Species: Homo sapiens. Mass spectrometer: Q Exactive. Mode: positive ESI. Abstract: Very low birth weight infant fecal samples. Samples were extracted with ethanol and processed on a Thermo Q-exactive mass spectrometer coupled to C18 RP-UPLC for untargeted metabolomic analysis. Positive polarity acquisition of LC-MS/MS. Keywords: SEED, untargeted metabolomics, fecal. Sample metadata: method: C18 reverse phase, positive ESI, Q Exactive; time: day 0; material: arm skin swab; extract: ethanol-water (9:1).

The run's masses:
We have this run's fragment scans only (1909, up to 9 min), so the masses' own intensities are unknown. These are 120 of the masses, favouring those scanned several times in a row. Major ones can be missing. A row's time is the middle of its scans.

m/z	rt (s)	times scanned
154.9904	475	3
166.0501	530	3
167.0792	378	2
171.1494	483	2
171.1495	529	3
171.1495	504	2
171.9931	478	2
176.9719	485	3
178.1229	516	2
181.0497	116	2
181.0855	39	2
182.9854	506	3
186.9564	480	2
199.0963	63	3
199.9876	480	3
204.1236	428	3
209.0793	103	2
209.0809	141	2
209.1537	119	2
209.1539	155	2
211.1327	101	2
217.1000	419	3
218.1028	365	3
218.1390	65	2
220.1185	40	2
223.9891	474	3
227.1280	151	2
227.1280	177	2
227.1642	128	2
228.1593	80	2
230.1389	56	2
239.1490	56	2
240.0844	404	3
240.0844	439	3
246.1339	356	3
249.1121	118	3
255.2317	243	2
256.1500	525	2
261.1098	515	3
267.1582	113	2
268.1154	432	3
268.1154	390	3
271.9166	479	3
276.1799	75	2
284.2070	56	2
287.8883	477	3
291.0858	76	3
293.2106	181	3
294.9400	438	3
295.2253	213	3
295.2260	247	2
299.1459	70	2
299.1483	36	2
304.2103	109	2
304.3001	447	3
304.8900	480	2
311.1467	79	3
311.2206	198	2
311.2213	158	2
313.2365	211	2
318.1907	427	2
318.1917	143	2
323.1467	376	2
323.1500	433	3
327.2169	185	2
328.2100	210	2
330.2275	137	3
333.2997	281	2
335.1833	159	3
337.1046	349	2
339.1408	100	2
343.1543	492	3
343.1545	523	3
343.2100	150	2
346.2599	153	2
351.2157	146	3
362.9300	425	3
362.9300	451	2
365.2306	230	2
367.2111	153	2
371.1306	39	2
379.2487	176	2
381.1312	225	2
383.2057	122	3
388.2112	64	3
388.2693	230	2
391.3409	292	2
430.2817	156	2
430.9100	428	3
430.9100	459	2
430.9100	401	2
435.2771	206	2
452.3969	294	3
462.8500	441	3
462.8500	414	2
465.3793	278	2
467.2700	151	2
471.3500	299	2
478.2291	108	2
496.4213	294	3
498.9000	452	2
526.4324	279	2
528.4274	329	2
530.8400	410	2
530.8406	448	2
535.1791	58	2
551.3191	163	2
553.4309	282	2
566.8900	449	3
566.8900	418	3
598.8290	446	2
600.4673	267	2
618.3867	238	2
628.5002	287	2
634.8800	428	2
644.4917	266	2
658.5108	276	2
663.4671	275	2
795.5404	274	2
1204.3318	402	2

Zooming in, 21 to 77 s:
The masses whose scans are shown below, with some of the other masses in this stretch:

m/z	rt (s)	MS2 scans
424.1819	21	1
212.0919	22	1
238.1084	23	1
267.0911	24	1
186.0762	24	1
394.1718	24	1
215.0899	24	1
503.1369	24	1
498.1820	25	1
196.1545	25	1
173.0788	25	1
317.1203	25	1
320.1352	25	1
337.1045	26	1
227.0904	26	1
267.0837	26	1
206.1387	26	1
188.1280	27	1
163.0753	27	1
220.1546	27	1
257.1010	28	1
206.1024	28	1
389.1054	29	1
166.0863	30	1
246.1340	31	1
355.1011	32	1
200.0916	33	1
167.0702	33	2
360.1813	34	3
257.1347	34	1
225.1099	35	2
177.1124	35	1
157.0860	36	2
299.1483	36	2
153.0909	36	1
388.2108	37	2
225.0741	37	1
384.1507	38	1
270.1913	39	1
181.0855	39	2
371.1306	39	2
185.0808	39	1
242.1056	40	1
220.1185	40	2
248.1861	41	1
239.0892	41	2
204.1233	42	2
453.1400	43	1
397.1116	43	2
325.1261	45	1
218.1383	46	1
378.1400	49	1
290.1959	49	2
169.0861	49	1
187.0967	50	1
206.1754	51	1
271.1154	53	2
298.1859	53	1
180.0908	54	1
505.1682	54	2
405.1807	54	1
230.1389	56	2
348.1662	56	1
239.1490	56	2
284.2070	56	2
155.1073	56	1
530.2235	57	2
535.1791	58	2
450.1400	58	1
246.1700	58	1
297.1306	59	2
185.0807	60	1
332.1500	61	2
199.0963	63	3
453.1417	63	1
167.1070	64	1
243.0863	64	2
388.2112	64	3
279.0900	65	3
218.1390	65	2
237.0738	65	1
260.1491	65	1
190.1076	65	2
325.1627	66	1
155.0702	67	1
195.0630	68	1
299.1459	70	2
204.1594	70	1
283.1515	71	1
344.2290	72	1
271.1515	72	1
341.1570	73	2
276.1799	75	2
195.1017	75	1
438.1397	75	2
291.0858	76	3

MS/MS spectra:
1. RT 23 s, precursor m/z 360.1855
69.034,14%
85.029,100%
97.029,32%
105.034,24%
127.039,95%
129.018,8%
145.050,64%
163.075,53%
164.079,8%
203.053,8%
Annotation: Likely formula C13H26O10 ([M+NH4]+, ion C13H30NO10+). This scan alone may not settle the call. Confidence 0.73.
Assigned peaks: 163.075 = C10H11O2+; 145.050 = C6H9O4+; 129.018 = C5H5O4+; 127.039 = C6H7O3+; 105.034 = C7H5O+; 97.029 = C5H5O2+; 85.029 = C4H5O2+; 69.034 = C4H5O+

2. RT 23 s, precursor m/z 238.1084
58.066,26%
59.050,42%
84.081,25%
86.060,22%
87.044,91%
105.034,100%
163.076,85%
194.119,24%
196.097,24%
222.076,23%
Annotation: Likely formula C12H15NO4 ([M+H]+, ion C12H16NO4+). This scan alone may not settle the call. Confidence 0.77.
Assigned peaks: 222.076 = C11H12NO4+ loss of CH4; 196.097 = C10H14NO3+ loss of C2H2O; 194.119 = C11H16NO2+ loss of CO2; 163.076 = C10H11O2+ loss of C2H5NO2; 105.034 = C7H5O+ loss of C5H11NO3; 87.044 = C4H7O2+ loss of C8H9NO2; 86.060 = C4H8NO+ loss of C8H8O3; 84.081 = C5H10N+ loss of C7H6O4; 59.050 = C3H7O+ loss of C9H9NO3; 58.066 = C3H8N+ loss of C9H8O4

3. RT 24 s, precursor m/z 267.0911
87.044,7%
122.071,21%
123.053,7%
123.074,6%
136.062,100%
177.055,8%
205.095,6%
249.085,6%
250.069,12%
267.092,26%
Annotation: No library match. Formula: undetermined. Fragments with one fitting formula: 87.044 C4H7O2+.

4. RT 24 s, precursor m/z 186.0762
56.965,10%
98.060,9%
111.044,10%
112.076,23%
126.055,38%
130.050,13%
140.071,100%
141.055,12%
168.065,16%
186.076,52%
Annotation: The ion is C8H12NO4+. Confidence 0.99.
Assigned peaks: 186.076 = precursor; 168.065 = C8H10NO3+ loss of H2O; 141.055 = C7H9O3+ loss of CH3NO; 140.071 = C7H10NO2+ loss of CH2O2; 130.050 = C5H8NO3+ loss of C3H4O; 126.055 = C6H8NO2+ loss of C2H4O2; 112.076 = C6H10NO+ loss of C2H2O3; 111.044 = C6H7O2+ loss of C2H5NO2; 98.060 = C5H8NO+ loss of C3H4O3

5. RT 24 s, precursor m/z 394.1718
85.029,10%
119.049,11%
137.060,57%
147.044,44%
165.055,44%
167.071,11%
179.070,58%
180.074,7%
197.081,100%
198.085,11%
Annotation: Likely formula C16H24O10 ([M+NH4]+, ion C16H28NO10+). Confidence 0.99.
Assigned peaks: 197.081 = C10H13O4+ loss of C6H15NO6; 179.070 = C10H11O3+; 167.071 = C9H11O3+; 165.055 = C9H9O3+; 147.044 = C9H7O2+; 137.060 = C8H9O2+; 119.049 = C8H7O+; 85.029 = C4H5O2+
Chance of each structure for C16H24O10 [M+NH4]+: Guaiacylglycerol 2-glucoside, COc1cc(C(O)C(CO)OC2OC(CO)C(O)C(O)C2O)ccc1O: 0.06; COc1cc(C(O)C(O)CO)ccc1OC1OC(CO)C(O)C(O)C1O: 0.06; something else: 0.88

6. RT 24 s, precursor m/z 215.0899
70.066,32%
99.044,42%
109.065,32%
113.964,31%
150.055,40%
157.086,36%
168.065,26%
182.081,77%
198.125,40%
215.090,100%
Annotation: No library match. Formula: undetermined. Fragments with one fitting formula: 70.066 C4H8N+.

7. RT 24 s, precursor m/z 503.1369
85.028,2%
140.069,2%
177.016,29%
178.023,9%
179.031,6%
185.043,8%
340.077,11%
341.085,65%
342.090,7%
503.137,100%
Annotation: Likely formula C19H28O14 ([M+Na]+, ion C19H28NaO14+). Confidence 0.99. Likely class: Organooxygen compounds.
Assigned peaks: 503.137 = precursor; 341.085 = C13H18NaO9+ loss of C6H10O5; 340.077 = C13H17NaO9+•; 185.043 = C6H10NaO5+; 179.031 = C7H8NaO4+; 178.023 = C7H7NaO4+•; 177.016 = C7H6NaO4+
Chance of each structure for C19H28O14 [M+Na]+: COc1cc(O)cc(OC2OC(CO)C(O)C(O)C2O)c1OC1OC(CO)C(O)C(O)C1O (in silico): 0.11; COc1c(OC2OC(CO)C(O)C(O)C2O)ccc(OC2OC(CO)C(O)C(O)C2O)c1O (in silico): 0.04; COc1cc(OC2OC(CO)C(O)C(O)C2O)cc(O)c1OC1OC(CO)C(O)C(O)C1O (in silico): 0.04; something else: 0.81

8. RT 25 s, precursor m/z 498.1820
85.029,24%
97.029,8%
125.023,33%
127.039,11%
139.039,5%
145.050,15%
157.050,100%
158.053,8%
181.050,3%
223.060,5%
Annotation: Appears at about the same time as scan 7, and together they fit one molecule, C19H28O14, as [M+Na]+ there and [M+NH4]+ here. That would make the ion C19H32NO14+.
Assigned peaks: 223.060 = C11H11O5+; 181.050 = C9H9O4+; 157.050 = C7H9O4+; 145.050 = C6H9O4+; 139.039 = C7H7O3+; 127.039 = C6H7O3+; 97.029 = C5H5O2+; 85.029 = C4H5O2+

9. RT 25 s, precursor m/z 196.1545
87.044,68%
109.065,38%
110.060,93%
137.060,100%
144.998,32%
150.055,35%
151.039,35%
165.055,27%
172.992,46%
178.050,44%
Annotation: The ion is C8H22NO4+. This scan alone may not settle the call. Much of the strong signal is not assigned to this ion.

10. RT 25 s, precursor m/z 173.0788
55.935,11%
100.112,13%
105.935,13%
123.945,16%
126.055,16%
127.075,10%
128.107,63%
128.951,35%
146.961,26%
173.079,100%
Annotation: Tentative composition C6H14NaO4+. This scan alone may not settle the call. Much of the strong signal is not assigned to this ion.

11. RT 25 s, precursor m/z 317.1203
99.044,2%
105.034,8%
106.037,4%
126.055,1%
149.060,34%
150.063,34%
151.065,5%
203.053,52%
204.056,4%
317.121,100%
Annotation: Likely formula C12H22O8 ([M+Na]+, ion C12H22NaO8+). Confidence 0.86.
Assigned peaks: 317.121 = precursor; 203.053 = C6H12NaO6+ loss of C6H10O2; 149.060 = C9H9O2+; 105.034 = C7H5O+

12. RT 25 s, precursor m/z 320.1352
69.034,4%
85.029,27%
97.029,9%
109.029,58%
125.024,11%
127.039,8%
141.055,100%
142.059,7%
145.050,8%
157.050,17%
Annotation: Likely formula C13H18O8 ([M+NH4]+, ion C13H22NO8+). Confidence 1.00. Likely class: Organooxygen compounds.
Assigned peaks: 157.050 = C7H9O4+ loss of C6H13NO4; 145.050 = C6H9O4+ loss of C7H13NO4; 141.055 = C7H9O3+ loss of C6H13NO5; 127.039 = C6H7O3+ loss of C7H15NO5; 125.024 = C6H5O3+ loss of C7H17NO5; 109.029 = C6H5O2+; 97.029 = C5H5O2+; 85.029 = C4H5O2+; 69.034 = C4H5O+
Chance of each structure for C13H18O8 [M+NH4]+: Methoxybenzenediol + O-Hex, COc1cc(O)ccc1OC1OC(CO)C(O)C(O)C1O: 0.26; COc1cc(O)cc(OC2OC(CO)C(O)C(O)C2O)c1: 0.13; Tachioside, COc1cc(OC2OC(CO)C(O)C(O)C2O)ccc1O: 0.12; COc1ccc(O)c(OC2OC(CO)C(O)C(O)C2O)c1: 0.07; COc1c(O)cccc1OC1OC(CO)C(O)C(O)C1O: 0.06; something else: 0.36

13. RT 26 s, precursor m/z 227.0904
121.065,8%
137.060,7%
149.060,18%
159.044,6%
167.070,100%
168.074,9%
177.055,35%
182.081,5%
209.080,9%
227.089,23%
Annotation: Likely formula C11H14O5 ([M+H]+, ion C11H15O5+). Confidence 0.97.
Assigned peaks: 227.089 = precursor; 209.080 = C11H13O4+ loss of H2O; 177.055 = C10H9O3+; 167.070 = C9H11O3+ loss of C2H4O2; 159.044 = C10H7O2+; 149.060 = C9H9O2+ loss of C2H6O3; 137.060 = C8H9O2+ loss of C3H6O3; 121.065 = C8H9O+ loss of C3H6O4

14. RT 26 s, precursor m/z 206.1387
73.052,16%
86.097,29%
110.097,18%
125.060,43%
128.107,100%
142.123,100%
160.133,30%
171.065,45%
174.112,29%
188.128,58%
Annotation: Likely formula C9H19NO4 ([M+H]+, ion C9H20NO4+). Confidence 0.91. Likely class: Carboxylic acids and derivatives.
Assigned peaks: 188.128 = C9H18NO3+ loss of H2O; 174.112 = C8H16NO3+ loss of CH4O; 160.133 = C8H18NO2+ loss of CH2O2; 142.123 = C8H16NO+ loss of CH2O2 + H2O; 128.107 = C7H14NO+ loss of C2H6O3; 125.060 = C7H9O2+; 110.097 = C7H12N+; 86.097 = C5H12N+ loss of C4H8O4
Chance of each structure for C9H19NO4 [M+H]+: CC(C)CC(NC(C)C(O)O)C(=O)O: 0.23; CCC(C)C(NC(C)C(O)O)C(=O)O: 0.09; something else: 0.68

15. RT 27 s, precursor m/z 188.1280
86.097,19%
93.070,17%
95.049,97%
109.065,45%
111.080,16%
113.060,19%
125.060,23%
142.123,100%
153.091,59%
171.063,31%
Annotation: Elutes with scan 14, and the two masses fit one molecule, C9H19NO4, as [M+H]+ there and [M+H-H2O]+ here. The ion is then C9H18NO3+.
Assigned peaks: 153.091 = C9H13O2+ loss of H2O + NH3; 142.123 = C8H16NO+ loss of CH2O2; 125.060 = C7H9O2+; 113.060 = C6H9O2+ loss of C3H9NO; 111.080 = C7H11O+ loss of C2H7NO2; 109.065 = C7H9O+; 95.049 = C6H7O+; 93.070 = C7H9+; 86.097 = C5H12N+ loss of C4H6O3

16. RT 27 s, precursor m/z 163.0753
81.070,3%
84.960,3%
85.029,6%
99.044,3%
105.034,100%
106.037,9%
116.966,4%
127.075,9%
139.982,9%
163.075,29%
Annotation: The ion is C10H11O2+. Confidence 1.00.
Assigned peaks: 163.075 = precursor; 105.034 = C7H5O+ loss of C3H6O; 85.029 = C4H5O2+ loss of C6H6

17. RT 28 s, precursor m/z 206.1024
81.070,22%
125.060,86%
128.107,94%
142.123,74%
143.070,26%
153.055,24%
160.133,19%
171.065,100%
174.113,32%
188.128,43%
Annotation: The ion is C8H16NO5+. Confidence 1.00.
Assigned peaks: 171.065 = C8H11O4+ loss of H2O + NH3; 153.055 = C8H9O3+ loss of 2 H2O + NH3; 143.070 = C7H11O3+ loss of CH5NO2; 125.060 = C7H9O2+; 81.070 = C6H9+ loss of C2H7NO5

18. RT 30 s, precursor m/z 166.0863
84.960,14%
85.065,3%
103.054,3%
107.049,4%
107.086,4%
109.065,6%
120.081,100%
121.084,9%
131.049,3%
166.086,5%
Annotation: The ion is C9H12NO2+. Confidence 1.00.
Assigned peaks: 166.086 = precursor; 120.081 = C8H10N+ loss of CH2O2; 109.065 = C7H9O+ loss of C2H3NO; 107.086 = C8H11+ loss of CHNO2

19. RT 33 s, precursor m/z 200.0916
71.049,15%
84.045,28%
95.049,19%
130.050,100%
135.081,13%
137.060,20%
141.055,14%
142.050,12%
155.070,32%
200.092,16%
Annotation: The ion is C9H14NO4+. Confidence 1.00.
Assigned peaks: 200.092 = precursor; 155.070 = C8H11O3+ loss of CH3NO; 142.050 = C6H8NO3+ loss of C3H6O; 141.055 = C7H9O3+ loss of C2H5NO; 137.060 = C8H9O2+ loss of CH5NO2; 130.050 = C5H8NO3+ loss of C4H6O; 95.049 = C6H7O+ loss of C3H7NO3; 84.045 = C4H6NO+ loss of C5H8O3; 71.049 = C4H7O+ loss of C5H7NO3

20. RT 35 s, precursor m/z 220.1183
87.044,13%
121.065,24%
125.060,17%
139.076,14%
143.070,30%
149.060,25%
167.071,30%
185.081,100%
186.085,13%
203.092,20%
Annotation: Likely formula C9H14O5 ([M+NH4]+, ion C9H18NO5+). Confidence 0.98.
Assigned peaks: 203.092 = C9H15O5+ loss of NH3; 185.081 = C9H13O4+ loss of H2O + NH3; 167.071 = C9H11O3+ loss of 2 H2O + NH3; 149.060 = C9H9O2+; 143.070 = C7H11O3+ loss of C2H7NO2; 139.076 = C8H11O2+; 125.060 = C7H9O2+; 121.065 = C8H9O+; 87.044 = C4H7O2+ loss of C5H11NO3
Chance of each structure for C9H14O5 [M+NH4]+: 3-hydroxy-4-(6-oxooxan-2-yl)butanoic acid, O=C(O)CC(O)CC1CCCC(=O)O1: 0.04; 4-oxononanedioic acid, O=C(O)CCCCC(=O)CCC(=O)O: 0.04; O=C(O)CCC1CCC(CC(=O)O)O1 (in silico): 0.03; something else: 0.89

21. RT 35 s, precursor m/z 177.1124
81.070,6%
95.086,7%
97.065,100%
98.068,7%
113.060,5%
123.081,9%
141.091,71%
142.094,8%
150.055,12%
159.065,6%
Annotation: Likely formula C8H16O4 ([M+H]+, ion C8H17O4+). Confidence 0.96.
Assigned peaks: 141.091 = C8H13O2+ loss of 2 H2O; 113.060 = C6H9O2+; 97.065 = C6H9O+; 95.086 = C7H11+; 81.070 = C6H9+
Chance of each structure for C8H16O4 [M+H]+: CC(O)C1(O)CCC(O)OC1C (in silico): 0.18; 2,3-Dihydropyrenophorolic acid, CC(O)CCC(O)CCC(=O)O: 0.04; something else: 0.78

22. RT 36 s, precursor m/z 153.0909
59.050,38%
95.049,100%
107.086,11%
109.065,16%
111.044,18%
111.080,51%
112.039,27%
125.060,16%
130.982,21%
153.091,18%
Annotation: The ion is C9H13O2+. Confidence 1.00.
Assigned peaks: 153.091 = precursor; 125.060 = C7H9O2+ loss of C2H4; 111.080 = C7H11O+ loss of C2H2O; 111.044 = C6H7O2+ loss of C3H6; 109.065 = C7H9O+ loss of C2H4O; 107.086 = C8H11+ loss of CH2O2; 95.049 = C6H7O+ loss of C3H6O; 59.050 = C3H7O+ loss of C6H6O

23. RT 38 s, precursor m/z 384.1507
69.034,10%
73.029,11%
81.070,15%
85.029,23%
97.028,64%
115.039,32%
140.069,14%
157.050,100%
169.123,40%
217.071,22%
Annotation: Likely formula C14H22O11 ([M+NH4]+, ion C14H26NO11+). Confidence 0.97. Likely class: Organooxygen compounds.
Assigned peaks: 217.071 = C9H13O6+ loss of C5H13NO5; 169.123 = C10H17O2+; 157.050 = C7H9O4+; 115.039 = C5H7O3+; 97.028 = C5H5O2+; 85.029 = C4H5O2+; 81.070 = C6H9+; 73.029 = C3H5O2+; 69.034 = C4H5O+

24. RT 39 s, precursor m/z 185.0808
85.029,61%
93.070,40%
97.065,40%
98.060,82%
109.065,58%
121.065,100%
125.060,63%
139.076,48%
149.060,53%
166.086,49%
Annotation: Appears at about the same time as scan 20, and together they fit one molecule, C9H14O5, as [M+NH4]+ there and [M+H-H2O]+ here. That would make the ion C9H13O4+.
Assigned peaks: 149.060 = C9H9O2+ loss of 2 H2O; 139.076 = C8H11O2+ loss of CH2O2; 125.060 = C7H9O2+ loss of C2H4O2; 121.065 = C8H9O+ loss of CH2O2 + H2O; 109.065 = C7H9O+ loss of C2H4O3; 97.065 = C6H9O+ loss of C3H4O3; 93.070 = C7H9+ loss of C2H4O4; 85.029 = C4H5O2+ loss of C5H8O2

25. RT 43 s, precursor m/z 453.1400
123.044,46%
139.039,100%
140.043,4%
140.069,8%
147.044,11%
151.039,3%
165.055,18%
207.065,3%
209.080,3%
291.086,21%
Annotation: Likely formula C21H24O11 ([M+H]+, ion C21H25O11+). Confidence 0.99. Likely class: Flavonoids.
Assigned peaks: 291.086 = C15H15O6+ loss of C6H10O5; 165.055 = C9H9O3+; 147.044 = C9H7O2+; 139.039 = C7H7O3+; 123.044 = C7H7O2+
Chance of each structure for C21H24O11 [M+H]+: Catechin 7-O-glucopyranoside, OCC1OC(Oc2cc(O)c3c(c2)OC(c2ccc(O)c(O)c2)C(O)C3)C(O)C(O)C1O: 0.50; Catechin-5-O-glucoside, OCC1OC(Oc2cc(O)cc3c2CC(O)C(c2ccc(O)c(O)c2)O3)C(O)C(O)C1O: 0.17; Catechin 4'-O-glucopyranoside, OCC1OC(Oc2ccc(C3Oc4cc(O)cc(O)c4CC3O)cc2O)C(O)C(O)C1O: 0.07; Catechin 3'-glucoside, OCC1OC(Oc2cc(C3Oc4cc(O)cc(O)c4CC3O)ccc2O)C(O)C(O)C1O: 0.05; something else: 0.21

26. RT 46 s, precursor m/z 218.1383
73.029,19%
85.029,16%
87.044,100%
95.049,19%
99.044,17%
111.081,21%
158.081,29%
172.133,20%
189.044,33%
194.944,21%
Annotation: The ion is C10H20NO4+. Confidence 1.00.
Assigned peaks: 172.133 = C9H18NO2+ loss of CH2O2; 158.081 = C7H12NO3+ loss of C3H8O; 111.081 = C7H11O+ loss of C3H9NO3; 99.044 = C5H7O2+ loss of C5H13NO2; 95.049 = C6H7O+; 87.044 = C4H7O2+ loss of C6H13NO2; 85.029 = C4H5O2+ loss of C6H15NO2; 73.029 = C3H5O2+ loss of C7H15NO2

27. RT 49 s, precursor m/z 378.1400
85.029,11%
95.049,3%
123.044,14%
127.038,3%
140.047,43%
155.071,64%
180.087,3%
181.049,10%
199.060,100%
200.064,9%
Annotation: Glucosyringic acid, COc1cc(C(=O)O)cc(OC)c1OC1OC(CO)C(O)C(O)C1O or a close isomer (C15H20O10, [M+NH4]+). Confidence 0.94. Likely class: Tannins.
Assigned peaks: 199.060 = C9H11O5+ loss of C6H13NO5; 181.049 = C9H9O4+ loss of C6H15NO6; 155.071 = C8H11O3+; 140.047 = C7H8O3+•; 123.044 = C7H7O2+; 85.029 = C4H5O2+
Chance of each structure for C15H20O10 [M+NH4]+: Glucosyringic acid, COc1cc(C(=O)O)cc(OC)c1OC1OC(CO)C(O)C(O)C1O: 0.40; Benzoic acid + 1O, 2MeO, O-Hex, COc1cc(C(=O)OC2OC(CO)C(O)C(O)C2O)cc(OC)c1O: 0.12; something else: 0.48

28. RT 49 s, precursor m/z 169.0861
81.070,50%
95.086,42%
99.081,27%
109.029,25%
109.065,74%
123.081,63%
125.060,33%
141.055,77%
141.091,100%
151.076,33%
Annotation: The ion is C9H13O3+. Confidence 1.00.
Assigned peaks: 151.076 = C9H11O2+ loss of H2O; 141.091 = C8H13O2+ loss of CO; 141.055 = C7H9O3+ loss of C2H4; 125.060 = C7H9O2+ loss of C2H4O; 109.065 = C7H9O+ loss of C2H4O2; 109.029 = C6H5O2+ loss of C3H8O; 99.081 = C6H11O+ loss of C3H2O2; 95.086 = C7H11+ loss of C2H2O3; 81.070 = C6H9+ loss of C3H4O3

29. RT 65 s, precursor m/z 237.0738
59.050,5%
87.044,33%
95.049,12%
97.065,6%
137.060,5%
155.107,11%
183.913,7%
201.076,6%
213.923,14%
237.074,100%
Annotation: Likely formula C10H14O5 ([M+Na]+, ion C10H14NaO5+). This scan alone may not settle the call. Confidence 0.73.
Assigned peaks: 237.074 = precursor; 201.076 = C9H13O5+ loss of CHNa; 137.060 = C8H9O2+ loss of C2H5NaO3; 97.065 = C6H9O+ loss of C4H5NaO4; 95.049 = C6H7O+ loss of C4H7NaO4; 87.044 = C4H7O2+ loss of C6H7NaO3; 59.050 = C3H7O+ loss of C7H7NaO4

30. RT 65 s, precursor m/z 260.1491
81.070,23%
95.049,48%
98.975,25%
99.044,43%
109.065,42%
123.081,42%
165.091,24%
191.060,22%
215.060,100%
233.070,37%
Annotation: Likely formula C12H18O5 ([M+NH4]+, ion C12H22NO5+). Confidence 0.78.
Assigned peaks: 165.091 = C10H13O2+; 109.065 = C7H9O+ loss of C5H13NO4; 99.044 = C5H7O2+ loss of C7H15NO3; 95.049 = C6H7O+ loss of C6H15NO4; 81.070 = C6H9+ loss of C6H13NO5

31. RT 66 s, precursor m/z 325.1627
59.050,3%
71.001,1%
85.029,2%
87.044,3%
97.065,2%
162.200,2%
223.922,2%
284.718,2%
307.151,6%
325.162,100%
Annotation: Tentative composition C15H26NaO6+. This scan alone may not settle the call. Confidence 0.83.
Assigned peaks: 325.162 = precursor; 307.151 = C15H24NaO5+ loss of H2O; 97.065 = C6H9O+; 87.044 = C4H7O2+; 85.029 = C4H5O2+; 59.050 = C3H7O+

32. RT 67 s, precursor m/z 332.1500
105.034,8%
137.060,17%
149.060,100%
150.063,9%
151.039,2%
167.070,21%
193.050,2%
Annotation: Tentatively Diethylene glycol dibenzoate, O=C(OCCOCCOC(=O)c1ccccc1)c1ccccc1 (C18H18O5, [M+NH4]+). Confidence 0.68. Likely class: Benzene and substituted derivatives.
Assigned peaks: 167.070 = C9H11O3+ loss of C9H11NO2; 149.060 = C9H9O2+ loss of C9H13NO3; 137.060 = C8H9O2+ loss of C10H13NO3; 105.034 = C7H5O+
Chance of each structure for C18H18O5 [M+NH4]+: Diethylene glycol dibenzoate, O=C(OCCOCCOC(=O)c1ccccc1)c1ccccc1: 0.68; something else: 0.32

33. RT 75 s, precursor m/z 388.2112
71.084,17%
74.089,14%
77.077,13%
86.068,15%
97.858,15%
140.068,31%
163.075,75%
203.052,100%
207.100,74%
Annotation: Tentative composition C22H30NO5+. This scan alone may not settle the call.

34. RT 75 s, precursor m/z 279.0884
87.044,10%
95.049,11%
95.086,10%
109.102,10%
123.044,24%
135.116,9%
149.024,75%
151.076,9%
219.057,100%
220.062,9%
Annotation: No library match. Ranked ion formulas (unconfirmed): C14H16ClN2O2+, score 0.52. The first would be C14H15ClN2O2 as [M+H]+. If C14H16ClN2O2+: fragment formulas: 219.057 C13H12ClO+, 151.076 C9H11O2+, 135.116 C10H15+, 123.044 C7H7O2+, 109.102 C8H13+, 95.086 C7H11+, 95.049 C6H7O+, 87.044 C4H7O2+.

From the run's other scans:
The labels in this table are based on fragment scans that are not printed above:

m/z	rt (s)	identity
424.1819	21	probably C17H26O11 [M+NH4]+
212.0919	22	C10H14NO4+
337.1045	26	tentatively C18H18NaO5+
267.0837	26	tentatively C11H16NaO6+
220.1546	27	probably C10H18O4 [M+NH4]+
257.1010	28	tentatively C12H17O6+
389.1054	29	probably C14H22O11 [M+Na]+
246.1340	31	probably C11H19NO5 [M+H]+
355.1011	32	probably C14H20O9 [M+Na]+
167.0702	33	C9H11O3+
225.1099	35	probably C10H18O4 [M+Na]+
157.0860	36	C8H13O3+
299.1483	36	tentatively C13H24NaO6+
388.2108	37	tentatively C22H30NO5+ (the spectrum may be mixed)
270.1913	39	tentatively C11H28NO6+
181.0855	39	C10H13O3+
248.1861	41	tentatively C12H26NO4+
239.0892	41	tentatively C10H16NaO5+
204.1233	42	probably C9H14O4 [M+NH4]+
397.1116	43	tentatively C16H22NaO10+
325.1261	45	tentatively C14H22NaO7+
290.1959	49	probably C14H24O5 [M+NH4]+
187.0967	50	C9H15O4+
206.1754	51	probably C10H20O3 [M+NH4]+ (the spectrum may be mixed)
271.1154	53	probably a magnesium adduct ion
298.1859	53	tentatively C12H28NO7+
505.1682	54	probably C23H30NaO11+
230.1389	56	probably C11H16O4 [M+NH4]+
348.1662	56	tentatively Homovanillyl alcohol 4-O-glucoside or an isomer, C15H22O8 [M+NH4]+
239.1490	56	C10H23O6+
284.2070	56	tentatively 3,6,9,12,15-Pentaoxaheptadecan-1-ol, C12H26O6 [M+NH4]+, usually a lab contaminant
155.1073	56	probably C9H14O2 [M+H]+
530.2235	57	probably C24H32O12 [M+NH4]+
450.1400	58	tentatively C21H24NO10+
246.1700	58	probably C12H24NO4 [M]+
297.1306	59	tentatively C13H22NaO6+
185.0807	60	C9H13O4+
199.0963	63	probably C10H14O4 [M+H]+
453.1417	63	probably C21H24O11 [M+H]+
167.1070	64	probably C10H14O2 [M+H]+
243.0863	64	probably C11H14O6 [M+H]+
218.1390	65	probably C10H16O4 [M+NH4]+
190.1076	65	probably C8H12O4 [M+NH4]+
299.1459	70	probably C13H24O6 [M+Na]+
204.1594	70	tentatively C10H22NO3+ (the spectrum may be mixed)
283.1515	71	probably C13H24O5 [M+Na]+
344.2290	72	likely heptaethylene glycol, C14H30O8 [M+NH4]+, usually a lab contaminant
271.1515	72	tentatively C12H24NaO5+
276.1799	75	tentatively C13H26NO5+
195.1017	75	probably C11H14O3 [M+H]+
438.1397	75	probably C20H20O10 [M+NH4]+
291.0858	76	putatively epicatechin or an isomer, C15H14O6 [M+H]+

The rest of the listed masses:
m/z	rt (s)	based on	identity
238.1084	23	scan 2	probably C12H15NO4 [M+H]+
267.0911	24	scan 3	unassigned
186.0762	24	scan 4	C8H12NO4+
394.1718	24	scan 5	probably C16H24O10 [M+NH4]+
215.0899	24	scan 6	unassigned
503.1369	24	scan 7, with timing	probably [M+Na]+ of the molecule that gives 498.1820 (C19H28O14)
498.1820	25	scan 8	probably C19H28O14 [M+NH4]+
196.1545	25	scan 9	probably C8H22NO4+ (the spectrum may be mixed)
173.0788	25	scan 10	tentatively C6H14NaO4+ (the spectrum may be mixed)
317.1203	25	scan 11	probably C12H22O8 [M+Na]+
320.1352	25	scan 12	probably C13H18O8 [M+NH4]+
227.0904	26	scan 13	probably C11H14O5 [M+H]+
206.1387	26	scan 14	probably C9H19NO4 [M+H]+
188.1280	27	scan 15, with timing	probably [M+H-H2O]+ of the molecule that gives 206.1387 (C9H19NO4)
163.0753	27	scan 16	C10H11O2+
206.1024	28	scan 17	C8H16NO5+
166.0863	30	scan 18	C9H12NO2+
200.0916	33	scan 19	C9H14NO4+
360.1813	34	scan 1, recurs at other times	probably C13H26O10 [M+NH4]+ (perhaps background, or a peak's tail)
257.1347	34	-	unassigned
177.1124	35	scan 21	probably C8H16O4 [M+H]+
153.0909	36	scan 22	C9H13O2+
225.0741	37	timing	probably [M+Na]+ of the molecule that gives 220.1185 (C9H14O5)
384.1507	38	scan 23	probably C14H22O11 [M+NH4]+
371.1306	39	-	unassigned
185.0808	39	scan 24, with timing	probably [M+H-H2O]+ of the molecule that gives 220.1185 (C9H14O5)
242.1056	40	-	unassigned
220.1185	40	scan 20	probably C9H14O5 [M+NH4]+
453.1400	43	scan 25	probably C21H24O11 [M+H]+
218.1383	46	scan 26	C10H20NO4+
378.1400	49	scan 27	Glucosyringic acid or an isomer, C15H20O10 [M+NH4]+
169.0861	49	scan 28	C9H13O3+
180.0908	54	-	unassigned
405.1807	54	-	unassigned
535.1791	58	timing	probably [M+Na]+ of the molecule that gives 530.2235 (C24H32O12)
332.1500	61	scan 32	tentatively Diethylene glycol dibenzoate, C18H18O5 [M+NH4]+, usually a lab contaminant
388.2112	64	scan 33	tentatively C22H30NO5+
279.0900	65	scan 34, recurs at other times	unassigned (perhaps background, or a peak's tail)
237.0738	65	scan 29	probably C10H14O5 [M+Na]+
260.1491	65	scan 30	probably C12H18O5 [M+NH4]+
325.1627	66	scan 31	tentatively C15H26NaO6+
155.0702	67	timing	probably [M+H-H2O]+ of the molecule that gives 190.1076 (C8H12O4)
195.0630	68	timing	probably [M+Na]+ of the molecule that gives 190.1076 (C8H12O4)
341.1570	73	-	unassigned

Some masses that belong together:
- At 25 s, 2 masses probably come from one molecule, C19H28O14: 498.1820 [M+NH4]+ and 503.1369 [M+Na]+.
- At 26 s, 2 masses probably come from one molecule, C9H19NO4: 206.1387 [M+H]+ and 188.1280 [M+H-H2O]+.
- At 40 s, 3 masses probably come from one molecule, C9H14O5: 220.1185 [M+NH4]+, 225.0741 [M+Na]+ and 185.0808 [M+H-H2O]+.
- At 57 s, 2 masses probably come from one molecule, C24H32O12: 530.2235 [M+NH4]+ and 535.1791 [M+Na]+.
- At 65 s, 3 masses probably come from one molecule, C8H12O4: 190.1076 [M+NH4]+, 195.0630 [M+Na]+ and 155.0702 [M+H-H2O]+.